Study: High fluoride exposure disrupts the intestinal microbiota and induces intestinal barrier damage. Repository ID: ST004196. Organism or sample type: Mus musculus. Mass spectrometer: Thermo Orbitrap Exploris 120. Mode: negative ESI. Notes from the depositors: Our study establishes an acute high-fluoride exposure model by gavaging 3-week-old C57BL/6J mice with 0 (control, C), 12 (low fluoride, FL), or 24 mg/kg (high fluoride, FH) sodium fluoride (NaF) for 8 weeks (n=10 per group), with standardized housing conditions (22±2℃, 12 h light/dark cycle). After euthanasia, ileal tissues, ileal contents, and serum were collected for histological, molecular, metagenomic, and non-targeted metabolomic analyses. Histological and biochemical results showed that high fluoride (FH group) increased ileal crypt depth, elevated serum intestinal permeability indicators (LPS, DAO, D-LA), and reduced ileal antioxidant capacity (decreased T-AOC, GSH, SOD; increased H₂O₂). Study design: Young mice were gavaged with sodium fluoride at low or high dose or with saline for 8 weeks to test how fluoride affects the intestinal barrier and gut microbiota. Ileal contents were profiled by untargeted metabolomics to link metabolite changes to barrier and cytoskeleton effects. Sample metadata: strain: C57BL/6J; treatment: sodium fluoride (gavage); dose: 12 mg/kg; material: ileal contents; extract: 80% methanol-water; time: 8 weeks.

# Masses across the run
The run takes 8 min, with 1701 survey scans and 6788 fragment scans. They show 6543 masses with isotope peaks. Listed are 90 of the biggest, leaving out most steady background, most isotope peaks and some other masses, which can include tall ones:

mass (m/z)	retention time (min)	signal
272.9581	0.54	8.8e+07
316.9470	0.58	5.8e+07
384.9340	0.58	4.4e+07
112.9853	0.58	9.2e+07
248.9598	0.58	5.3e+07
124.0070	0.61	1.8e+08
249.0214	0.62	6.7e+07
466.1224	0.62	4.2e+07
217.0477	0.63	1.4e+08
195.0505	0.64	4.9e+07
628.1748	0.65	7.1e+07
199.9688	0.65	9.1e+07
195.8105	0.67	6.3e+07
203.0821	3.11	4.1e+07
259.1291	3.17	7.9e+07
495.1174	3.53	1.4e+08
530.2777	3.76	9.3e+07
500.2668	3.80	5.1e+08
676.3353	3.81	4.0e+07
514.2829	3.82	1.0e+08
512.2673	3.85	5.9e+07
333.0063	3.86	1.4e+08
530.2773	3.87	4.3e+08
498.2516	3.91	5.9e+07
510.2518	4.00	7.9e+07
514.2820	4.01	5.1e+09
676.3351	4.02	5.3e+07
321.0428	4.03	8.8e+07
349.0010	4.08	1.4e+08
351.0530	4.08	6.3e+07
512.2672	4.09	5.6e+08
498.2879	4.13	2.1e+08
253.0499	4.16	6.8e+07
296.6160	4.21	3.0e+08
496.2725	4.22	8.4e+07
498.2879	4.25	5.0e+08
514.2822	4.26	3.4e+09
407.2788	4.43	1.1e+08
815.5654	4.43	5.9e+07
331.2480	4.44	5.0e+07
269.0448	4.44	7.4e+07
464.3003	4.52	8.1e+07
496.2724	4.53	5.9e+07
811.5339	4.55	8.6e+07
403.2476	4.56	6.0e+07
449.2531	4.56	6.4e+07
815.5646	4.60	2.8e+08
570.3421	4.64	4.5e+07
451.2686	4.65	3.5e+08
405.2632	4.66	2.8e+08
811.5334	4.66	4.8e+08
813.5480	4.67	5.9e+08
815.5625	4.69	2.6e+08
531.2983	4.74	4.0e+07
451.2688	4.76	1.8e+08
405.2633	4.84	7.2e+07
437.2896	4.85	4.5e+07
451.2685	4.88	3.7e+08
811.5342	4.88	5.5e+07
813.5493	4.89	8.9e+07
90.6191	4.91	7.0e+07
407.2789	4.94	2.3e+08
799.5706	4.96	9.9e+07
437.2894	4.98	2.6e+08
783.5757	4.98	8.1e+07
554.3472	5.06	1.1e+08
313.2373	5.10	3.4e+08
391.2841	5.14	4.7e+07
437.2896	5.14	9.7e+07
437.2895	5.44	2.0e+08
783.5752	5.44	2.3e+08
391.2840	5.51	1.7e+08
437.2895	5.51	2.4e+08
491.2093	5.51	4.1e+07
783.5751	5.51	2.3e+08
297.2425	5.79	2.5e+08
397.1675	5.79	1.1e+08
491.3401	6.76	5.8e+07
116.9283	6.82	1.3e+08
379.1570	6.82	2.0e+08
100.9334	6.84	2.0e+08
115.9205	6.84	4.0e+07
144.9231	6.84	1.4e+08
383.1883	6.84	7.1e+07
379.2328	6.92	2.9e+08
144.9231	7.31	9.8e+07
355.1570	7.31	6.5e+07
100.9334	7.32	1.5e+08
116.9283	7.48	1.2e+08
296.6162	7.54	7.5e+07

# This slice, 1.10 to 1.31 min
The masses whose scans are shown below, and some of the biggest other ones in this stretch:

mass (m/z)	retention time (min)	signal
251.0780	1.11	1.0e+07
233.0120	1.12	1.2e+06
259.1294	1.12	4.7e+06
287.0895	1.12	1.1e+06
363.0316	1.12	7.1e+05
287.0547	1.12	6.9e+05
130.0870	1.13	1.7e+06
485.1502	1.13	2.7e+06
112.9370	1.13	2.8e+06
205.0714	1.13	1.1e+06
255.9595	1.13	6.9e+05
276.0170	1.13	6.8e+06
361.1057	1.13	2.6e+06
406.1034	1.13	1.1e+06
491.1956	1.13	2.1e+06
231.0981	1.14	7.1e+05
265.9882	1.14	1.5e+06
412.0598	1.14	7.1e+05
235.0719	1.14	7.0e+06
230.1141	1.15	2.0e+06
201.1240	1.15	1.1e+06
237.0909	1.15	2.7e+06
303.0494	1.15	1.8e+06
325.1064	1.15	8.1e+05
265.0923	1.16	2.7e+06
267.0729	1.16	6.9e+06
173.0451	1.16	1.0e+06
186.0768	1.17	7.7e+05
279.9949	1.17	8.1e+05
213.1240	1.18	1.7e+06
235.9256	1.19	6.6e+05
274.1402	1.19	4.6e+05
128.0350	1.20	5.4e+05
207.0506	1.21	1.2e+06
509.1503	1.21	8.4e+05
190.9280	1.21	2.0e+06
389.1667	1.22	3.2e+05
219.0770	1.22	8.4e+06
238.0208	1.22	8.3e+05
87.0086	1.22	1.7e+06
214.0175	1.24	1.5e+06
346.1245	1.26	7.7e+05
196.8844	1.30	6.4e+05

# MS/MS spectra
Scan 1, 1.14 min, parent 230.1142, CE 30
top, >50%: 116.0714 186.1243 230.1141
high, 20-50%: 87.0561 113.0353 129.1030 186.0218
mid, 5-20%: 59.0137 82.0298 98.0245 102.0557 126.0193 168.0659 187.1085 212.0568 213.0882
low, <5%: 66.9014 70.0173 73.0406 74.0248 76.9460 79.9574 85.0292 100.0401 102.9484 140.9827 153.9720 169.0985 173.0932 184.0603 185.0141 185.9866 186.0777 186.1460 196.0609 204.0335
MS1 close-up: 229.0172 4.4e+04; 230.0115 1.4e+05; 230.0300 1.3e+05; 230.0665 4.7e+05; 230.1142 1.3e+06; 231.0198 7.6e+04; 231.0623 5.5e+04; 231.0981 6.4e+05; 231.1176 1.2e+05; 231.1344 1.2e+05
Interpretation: Ion formula C9H16N3O4-; adduct and structure open.
Peak formulas, by exact mass: 59.0137: C2H3O2- | 74.0248: C2H4NO2- | 82.0298: C4H4NO- | 85.0292: C4H5O2- | 87.0561: C3H7N2O- | 98.0245: C4H4NO2- | 100.0401: C4H6NO2- | 102.0557: C4H8NO2- | 113.0353: C4H5N2O2- | 116.0714: C5H10NO2- | 126.0193: C5H4NO3- | 129.1030: C6H13N2O- | 168.0659: C8H10NO3- (CH6N2O lost) | 169.0985: C8H13N2O2- (CH3NO2 lost) | 173.0932: C7H13N2O3- (C2H3NO lost) | 184.0603: C8H10NO4- (CH6N2 lost) | 186.0777: C8H12NO4- (CH4N2 lost) | 186.1243: C8H16N3O2- (CO2 lost) | 187.1085: C8H15N2O3- (HNCO lost) | 213.0882: C9H13N2O4- (NH3 lost) | 230.1141: C9H16N3O4- (precursor)

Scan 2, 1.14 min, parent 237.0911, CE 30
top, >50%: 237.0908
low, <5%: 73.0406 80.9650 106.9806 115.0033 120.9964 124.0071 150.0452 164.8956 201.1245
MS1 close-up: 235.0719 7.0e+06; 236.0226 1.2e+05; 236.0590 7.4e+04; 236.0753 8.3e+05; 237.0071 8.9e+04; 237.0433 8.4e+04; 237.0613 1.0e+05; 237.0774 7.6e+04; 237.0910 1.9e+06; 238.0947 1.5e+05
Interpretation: Likely formula C8H18N2O4S ([M-H]-, ion C8H17N2O4S-).
Peak formulas, by exact mass: 73.0406: C2H5N2O- | 80.9650: HO3S- | 106.9806: C2H3O3S- | 115.0033: C4H3O4- | 120.9964: C3H5O3S- | 124.0071: C2H6NO3S- | 237.0908: C8H17N2O4S- (precursor)
Structure candidates for C8H18N2O4S [M-H]-, most likely first: NCCCCCC(=O)NCCS(=O)(=O)O (in silico), p=0.06 | 4-(2-Hydroxyethyl)-1-piperazineethanesulfonic acid, O=S(=O)(O)CCN1CCN(CCO)CC1, p=0.05 | something else, p=0.89

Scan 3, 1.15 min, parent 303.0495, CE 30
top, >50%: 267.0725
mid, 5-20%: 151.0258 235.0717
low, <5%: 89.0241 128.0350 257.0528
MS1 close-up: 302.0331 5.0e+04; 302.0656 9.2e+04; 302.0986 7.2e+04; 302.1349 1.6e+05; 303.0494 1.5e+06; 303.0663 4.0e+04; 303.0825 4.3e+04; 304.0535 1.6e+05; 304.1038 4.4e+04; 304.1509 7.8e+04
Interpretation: Likely formula C10H12N4O5 ([M+Cl]-, ion C10H12ClN4O5-).
Peak formulas, by exact mass: 151.0258: C5H3N4O2- | 267.0725: C10H11N4O5- (HCl lost)
Structure candidates for C10H12N4O5 [M+Cl]-, most likely first: O=c1[nH]c(=O)c2ncn(C3CC(O)C(CO)O3)c2[nH]1, p=0.18 | O=c1[nH]c(=O)n(C2CC(O)C(CO)O2)c2nc[nH]c12, p=0.09 | xanthosine, O=c1nc(O)c2c(ncn2C2CC(O)C(CO)O2)[nH]1, p=0.06 | O=c1c2ncn(C3CC(O)C(CO)O3)c2ncn1O, p=0.04 | O=c1[nH]c2ncn(C3CC(O)C(CO)O3)c(=O)c2[nH]1, p=0.04 | something else, p=0.59

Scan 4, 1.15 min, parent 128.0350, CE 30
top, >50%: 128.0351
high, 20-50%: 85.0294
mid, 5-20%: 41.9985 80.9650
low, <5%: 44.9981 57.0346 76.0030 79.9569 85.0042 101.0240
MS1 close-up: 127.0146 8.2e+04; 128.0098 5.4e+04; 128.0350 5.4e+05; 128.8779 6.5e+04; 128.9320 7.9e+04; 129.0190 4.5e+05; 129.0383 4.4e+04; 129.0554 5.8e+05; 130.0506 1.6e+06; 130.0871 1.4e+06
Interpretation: Ion formula C5H6NO3-; adduct and structure open.
Peak formulas, by exact mass: 41.9985: CNO- (C4H6O2 lost) | 44.9981: CHO2- (C4H5NO lost) | 57.0346: C3H5O- (C2HNO2 lost) | 76.0030: CH2NO3- (C4H4 lost) | 85.0294: C4H5O2- (HNCO lost) | 101.0240: C4H5O3- (HCN lost) | 128.0351: C5H6NO3- (precursor)

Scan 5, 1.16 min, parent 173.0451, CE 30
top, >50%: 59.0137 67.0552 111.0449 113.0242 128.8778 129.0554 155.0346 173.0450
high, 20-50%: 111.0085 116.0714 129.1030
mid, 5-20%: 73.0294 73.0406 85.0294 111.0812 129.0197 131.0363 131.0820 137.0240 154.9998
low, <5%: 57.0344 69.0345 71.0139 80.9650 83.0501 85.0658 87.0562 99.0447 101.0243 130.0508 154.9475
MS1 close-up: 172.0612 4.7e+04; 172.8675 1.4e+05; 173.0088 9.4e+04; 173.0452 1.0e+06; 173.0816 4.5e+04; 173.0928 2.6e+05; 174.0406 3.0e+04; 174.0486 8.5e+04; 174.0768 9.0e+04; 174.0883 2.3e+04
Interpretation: Ion formula C7H9O5-; adduct and structure open.
Peak formulas, by exact mass: 59.0137: C2H3O2- | 67.0552: C5H7- | 69.0345: C4H5O- | 73.0294: C3H5O2- | 85.0294: C4H5O2- (C3H4O3 lost) | 99.0447: C5H7O2- (C2H2O3 lost) | 111.0085: C5H3O3- (C2H6O2 lost) | 111.0449: C6H7O2- (CH2O3 lost) | 113.0242: C5H5O3- (C2H4O2 lost) | 129.0197: C5H5O4- (C2H4O lost) | 129.0554: C6H9O3- (CO2 lost) | 137.0240: C7H5O3- (2 H2O lost) | 155.0346: C7H7O4- (H2O lost) | 173.0450: C7H9O5- (precursor)

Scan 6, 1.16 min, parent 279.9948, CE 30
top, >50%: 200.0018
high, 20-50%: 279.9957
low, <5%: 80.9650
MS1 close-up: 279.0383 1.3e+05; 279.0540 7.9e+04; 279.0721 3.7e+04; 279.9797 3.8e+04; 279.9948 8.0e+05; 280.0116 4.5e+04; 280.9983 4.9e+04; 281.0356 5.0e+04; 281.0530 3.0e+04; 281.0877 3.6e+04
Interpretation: Likely formula C8H11NO6S2 ([M-H]-, ion C8H10NO6S2-).
Peak formulas, by exact mass: 200.0018: C7H6NO4S- (CH4O2S lost) | 279.9957: C8H10NO6S2- (precursor)

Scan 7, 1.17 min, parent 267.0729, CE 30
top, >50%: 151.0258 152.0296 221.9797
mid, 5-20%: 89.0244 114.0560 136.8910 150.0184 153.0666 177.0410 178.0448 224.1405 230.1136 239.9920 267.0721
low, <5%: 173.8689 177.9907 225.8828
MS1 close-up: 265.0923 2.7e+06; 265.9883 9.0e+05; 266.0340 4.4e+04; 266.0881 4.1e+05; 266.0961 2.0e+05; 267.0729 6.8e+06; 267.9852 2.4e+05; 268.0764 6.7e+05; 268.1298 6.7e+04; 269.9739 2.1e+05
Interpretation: Elutes with scan 3, and together they fit one molecule, C10H12N4O5, as [M+Cl]- there and [M-H]- here. That would make the ion C10H11N4O5-.

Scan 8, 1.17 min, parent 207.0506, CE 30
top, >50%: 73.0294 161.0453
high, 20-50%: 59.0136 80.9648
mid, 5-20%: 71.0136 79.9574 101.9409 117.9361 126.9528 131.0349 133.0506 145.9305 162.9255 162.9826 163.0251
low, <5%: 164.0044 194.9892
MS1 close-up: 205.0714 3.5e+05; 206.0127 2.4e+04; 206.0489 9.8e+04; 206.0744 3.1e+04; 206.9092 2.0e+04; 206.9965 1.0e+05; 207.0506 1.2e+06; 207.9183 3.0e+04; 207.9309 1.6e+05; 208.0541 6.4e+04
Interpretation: Ion formula C7H11O7-; adduct and structure open.
Peak formulas, by exact mass: 59.0136: C2H3O2- | 71.0136: C3H3O2- | 73.0294: C3H5O2- | 131.0349: C5H7O4- (C2H4O3 lost) | 133.0506: C5H9O4- (C2H2O3 lost) | 161.0453: C6H9O5- (CH2O2 lost) | 163.0251: C5H7O6- (C2H4O lost)

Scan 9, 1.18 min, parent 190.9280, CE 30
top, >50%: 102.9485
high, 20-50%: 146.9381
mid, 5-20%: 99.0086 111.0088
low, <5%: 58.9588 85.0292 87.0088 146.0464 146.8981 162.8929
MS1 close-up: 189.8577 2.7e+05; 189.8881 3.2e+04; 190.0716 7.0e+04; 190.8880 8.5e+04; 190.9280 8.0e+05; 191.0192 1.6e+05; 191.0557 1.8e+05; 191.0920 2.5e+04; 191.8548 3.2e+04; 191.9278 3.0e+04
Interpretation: Likely inorganic or metal-containing ion.

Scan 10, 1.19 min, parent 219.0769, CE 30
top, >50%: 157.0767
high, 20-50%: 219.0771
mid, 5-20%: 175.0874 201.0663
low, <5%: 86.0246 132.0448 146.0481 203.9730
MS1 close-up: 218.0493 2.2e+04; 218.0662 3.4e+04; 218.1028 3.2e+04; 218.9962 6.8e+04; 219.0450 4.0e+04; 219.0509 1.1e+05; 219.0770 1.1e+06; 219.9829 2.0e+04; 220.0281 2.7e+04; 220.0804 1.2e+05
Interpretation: Ion formula C11H11N2O3-; adduct and structure open.
Peak formulas, by exact mass: 157.0767: C10H9N2- (CH2O3 lost) | 175.0874: C10H11N2O- (CO2 lost) | 201.0663: C11H9N2O2- (H2O lost) | 219.0771: C11H11N2O3- (precursor)

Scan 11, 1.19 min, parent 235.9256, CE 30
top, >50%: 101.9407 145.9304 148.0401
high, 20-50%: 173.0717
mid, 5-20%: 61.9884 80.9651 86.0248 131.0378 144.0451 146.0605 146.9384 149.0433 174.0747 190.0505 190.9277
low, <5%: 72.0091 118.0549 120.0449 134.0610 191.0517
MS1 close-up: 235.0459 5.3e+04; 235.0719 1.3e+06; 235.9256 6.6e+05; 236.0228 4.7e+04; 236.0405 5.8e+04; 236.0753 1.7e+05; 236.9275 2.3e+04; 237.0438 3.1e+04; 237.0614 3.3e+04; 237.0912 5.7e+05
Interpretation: Likely inorganic or metal-containing ion. A better scan would help confirm this.

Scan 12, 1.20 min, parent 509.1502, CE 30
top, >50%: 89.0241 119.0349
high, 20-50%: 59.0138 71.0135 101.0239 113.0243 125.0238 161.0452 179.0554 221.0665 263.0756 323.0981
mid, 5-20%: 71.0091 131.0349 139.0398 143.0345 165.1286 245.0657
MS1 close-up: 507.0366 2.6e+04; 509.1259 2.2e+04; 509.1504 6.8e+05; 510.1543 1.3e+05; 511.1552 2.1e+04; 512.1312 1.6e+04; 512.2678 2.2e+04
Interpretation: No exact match. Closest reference: a known compound, Cc1occc(=O)c1OC1OC(COC2OCC(O)(CO)C2O)C(O)C(O)C1O ([M+CH3COO]- 479.1406), shifted by +30.0106 (+CH2O). Likely C18H26O13, observed as [M+CH3COO]-. The formula is firmer than the structure.
Peak formulas, by exact mass: 59.0138: C2H3O2- | 71.0135: C3H3O2- | 89.0241: C3H5O3- | 101.0239: C4H5O3- | 113.0243: C5H5O3- | 119.0349: C4H7O4- | 125.0238: C6H5O3- | 131.0349: C5H7O4- | 143.0345: C6H7O4- | 161.0452: C6H9O5- | 179.0554: C6H11O6- | 221.0665: C8H13O7- | 263.0756: C10H15O8- | 323.0981: C12H19O10-

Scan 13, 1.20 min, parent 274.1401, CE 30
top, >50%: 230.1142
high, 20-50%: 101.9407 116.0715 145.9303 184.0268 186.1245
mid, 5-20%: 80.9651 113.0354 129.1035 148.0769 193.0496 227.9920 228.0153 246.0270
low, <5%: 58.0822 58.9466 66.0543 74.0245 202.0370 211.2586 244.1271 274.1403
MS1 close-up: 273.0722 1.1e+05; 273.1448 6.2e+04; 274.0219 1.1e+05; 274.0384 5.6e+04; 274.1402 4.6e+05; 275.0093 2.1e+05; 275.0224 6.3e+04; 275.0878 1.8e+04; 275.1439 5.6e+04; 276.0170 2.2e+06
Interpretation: Likely formula C11H21N3O5 ([M-H]-, ion C11H20N3O5-).
Peak formulas, by exact mass: 74.0245: C2H4NO2- | 113.0354: C4H5N2O2- | 116.0715: C5H10NO2- | 129.1035: C6H13N2O- | 148.0769: C9H10NO- | 186.1245: C8H16N3O2- (C3H4O3 lost) | 230.1142: C9H16N3O4- (C2H4O lost) | 274.1403: C11H20N3O5- (precursor)

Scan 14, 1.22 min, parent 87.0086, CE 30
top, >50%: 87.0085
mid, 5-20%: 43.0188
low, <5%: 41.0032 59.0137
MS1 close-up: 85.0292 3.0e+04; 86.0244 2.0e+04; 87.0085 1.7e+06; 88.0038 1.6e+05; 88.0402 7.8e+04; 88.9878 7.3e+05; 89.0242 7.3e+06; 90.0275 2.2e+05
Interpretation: Ion formula C3H3O3-; adduct and structure open.
Peak formulas, by exact mass: 41.0032: C2HO- (CH2O2 lost) | 43.0188: C2H3O- (CO2 lost) | 59.0137: C2H3O2- (CO lost) | 87.0085: C3H3O3- (precursor)

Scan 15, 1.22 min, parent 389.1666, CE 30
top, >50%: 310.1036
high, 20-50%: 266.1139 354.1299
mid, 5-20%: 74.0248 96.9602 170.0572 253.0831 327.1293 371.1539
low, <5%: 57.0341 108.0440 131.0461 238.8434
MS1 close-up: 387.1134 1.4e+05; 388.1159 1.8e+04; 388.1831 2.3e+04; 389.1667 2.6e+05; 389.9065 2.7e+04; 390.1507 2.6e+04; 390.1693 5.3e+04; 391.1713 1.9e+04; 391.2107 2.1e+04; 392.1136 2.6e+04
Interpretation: Likely formula C15H26N4O8 ([M-H]-, ion C15H25N4O8-). Class: Polypeptides.
Peak formulas, by exact mass: 57.0341: C3H5O- | 74.0248: C2H4NO2- | 131.0461: C4H7N2O3- | 170.0572: C6H8N3O3- | 253.0831: C11H13N2O5- | 266.1139: C12H16N3O4- | 310.1036: C13H16N3O6- | 327.1293: C13H19N4O6- (C2H6O2 lost) | 354.1299: C15H20N3O7- (H2O + NH3 lost)

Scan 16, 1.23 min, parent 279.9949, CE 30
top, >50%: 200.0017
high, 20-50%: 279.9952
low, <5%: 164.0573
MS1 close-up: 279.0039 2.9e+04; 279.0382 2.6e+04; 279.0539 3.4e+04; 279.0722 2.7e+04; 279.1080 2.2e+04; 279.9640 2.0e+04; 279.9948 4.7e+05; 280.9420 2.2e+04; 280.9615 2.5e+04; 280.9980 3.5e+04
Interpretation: Likely formula C8H11NO6S2 ([M-H]-, ion C8H10NO6S2-).
Peak formulas, by exact mass: 200.0017: C7H6NO4S- (CH4O2S lost) | 279.9952: C8H10NO6S2- (precursor)

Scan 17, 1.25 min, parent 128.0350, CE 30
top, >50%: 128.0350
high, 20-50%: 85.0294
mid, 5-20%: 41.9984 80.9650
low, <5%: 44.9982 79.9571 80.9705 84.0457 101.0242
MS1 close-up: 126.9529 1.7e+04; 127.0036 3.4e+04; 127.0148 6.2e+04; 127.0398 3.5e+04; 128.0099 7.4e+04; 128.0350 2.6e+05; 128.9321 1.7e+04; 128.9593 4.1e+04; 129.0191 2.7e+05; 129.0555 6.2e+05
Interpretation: Ion formula C5H6NO3-; adduct and structure open.
Peak formulas, by exact mass: 41.9984: CNO- (C4H6O2 lost) | 44.9982: CHO2- (C4H5NO lost) | 84.0457: C4H6NO- (CO2 lost) | 85.0294: C4H5O2- (HNCO lost) | 101.0242: C4H5O3- (HCN lost) | 128.0350: C5H6NO3- (precursor)

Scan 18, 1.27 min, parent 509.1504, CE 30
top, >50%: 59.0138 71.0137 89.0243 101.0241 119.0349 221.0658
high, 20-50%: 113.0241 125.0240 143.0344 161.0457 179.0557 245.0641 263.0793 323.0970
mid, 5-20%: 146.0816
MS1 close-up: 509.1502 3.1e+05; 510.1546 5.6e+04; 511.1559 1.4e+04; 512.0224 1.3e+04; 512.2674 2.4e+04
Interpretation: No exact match. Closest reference: a known compound, Cc1occc(=O)c1OC1OC(COC2OCC(O)(CO)C2O)C(O)C(O)C1O ([M+CH3COO]- 479.1406), shifted by +30.0106 (+CH2O). Ion C20H29O15-, neutral C18H26O13. The scaffold is a hypothesis.
Peak formulas, by exact mass: 59.0138: C2H3O2- | 71.0137: C3H3O2- | 89.0243: C3H5O3- | 101.0241: C4H5O3- | 113.0241: C5H5O3- | 119.0349: C4H7O4- | 125.0240: C6H5O3- | 143.0344: C6H7O4- | 161.0457: C6H9O5- | 179.0557: C6H11O6- | 221.0658: C8H13O7- | 323.0970: C12H19O10-

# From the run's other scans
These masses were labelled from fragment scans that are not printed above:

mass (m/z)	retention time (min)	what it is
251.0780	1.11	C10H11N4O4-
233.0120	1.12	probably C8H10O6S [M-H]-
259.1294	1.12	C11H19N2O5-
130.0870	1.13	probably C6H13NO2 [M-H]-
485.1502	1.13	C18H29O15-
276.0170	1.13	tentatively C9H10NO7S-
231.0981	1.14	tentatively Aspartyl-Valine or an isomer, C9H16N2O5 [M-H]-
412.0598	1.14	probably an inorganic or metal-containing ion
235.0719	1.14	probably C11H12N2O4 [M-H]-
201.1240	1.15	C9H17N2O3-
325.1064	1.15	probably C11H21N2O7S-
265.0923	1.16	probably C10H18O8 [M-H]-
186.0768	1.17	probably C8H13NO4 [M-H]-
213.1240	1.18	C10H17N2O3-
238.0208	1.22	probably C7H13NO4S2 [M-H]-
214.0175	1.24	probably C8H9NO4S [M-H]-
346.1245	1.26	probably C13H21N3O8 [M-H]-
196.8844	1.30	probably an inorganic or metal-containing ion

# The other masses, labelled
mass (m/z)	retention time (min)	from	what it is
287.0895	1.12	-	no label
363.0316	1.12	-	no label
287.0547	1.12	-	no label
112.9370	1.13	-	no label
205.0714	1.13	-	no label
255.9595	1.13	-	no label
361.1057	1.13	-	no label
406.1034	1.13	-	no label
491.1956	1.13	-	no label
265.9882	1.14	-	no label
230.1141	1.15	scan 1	C9H16N3O4-
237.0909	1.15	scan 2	probably C8H18N2O4S [M-H]-
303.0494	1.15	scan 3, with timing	probably [M+Cl]- of the molecule that gives 267.0729 (C10H12N4O5)
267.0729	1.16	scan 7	probably C10H12N4O5 [M-H]- (the spectrum may be mixed)
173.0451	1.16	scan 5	C7H9O5-
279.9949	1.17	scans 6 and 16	probably C8H11NO6S2 [M-H]-
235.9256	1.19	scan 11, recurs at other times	probably an inorganic or metal-containing ion (perhaps background, or a peak's tail)
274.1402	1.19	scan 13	probably C11H21N3O5 [M-H]-
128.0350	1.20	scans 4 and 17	C5H6NO3-
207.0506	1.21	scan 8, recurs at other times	C7H11O7- (perhaps background, or a peak's tail)
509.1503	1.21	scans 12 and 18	probably C18H26O13 [M+CH3COO]-
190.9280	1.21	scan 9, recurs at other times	probably an inorganic or metal-containing ion (perhaps background, or a peak's tail)
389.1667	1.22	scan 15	probably C15H26N4O8 [M-H]-
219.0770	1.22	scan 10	C11H11N2O3-
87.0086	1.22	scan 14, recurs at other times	C3H3O3- (perhaps background, or a peak's tail)

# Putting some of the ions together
- At 1.16 min, 2 masses probably come from one molecule, C10H12N4O5: 267.0729 [M-H]- and 303.0494 [M+Cl]-.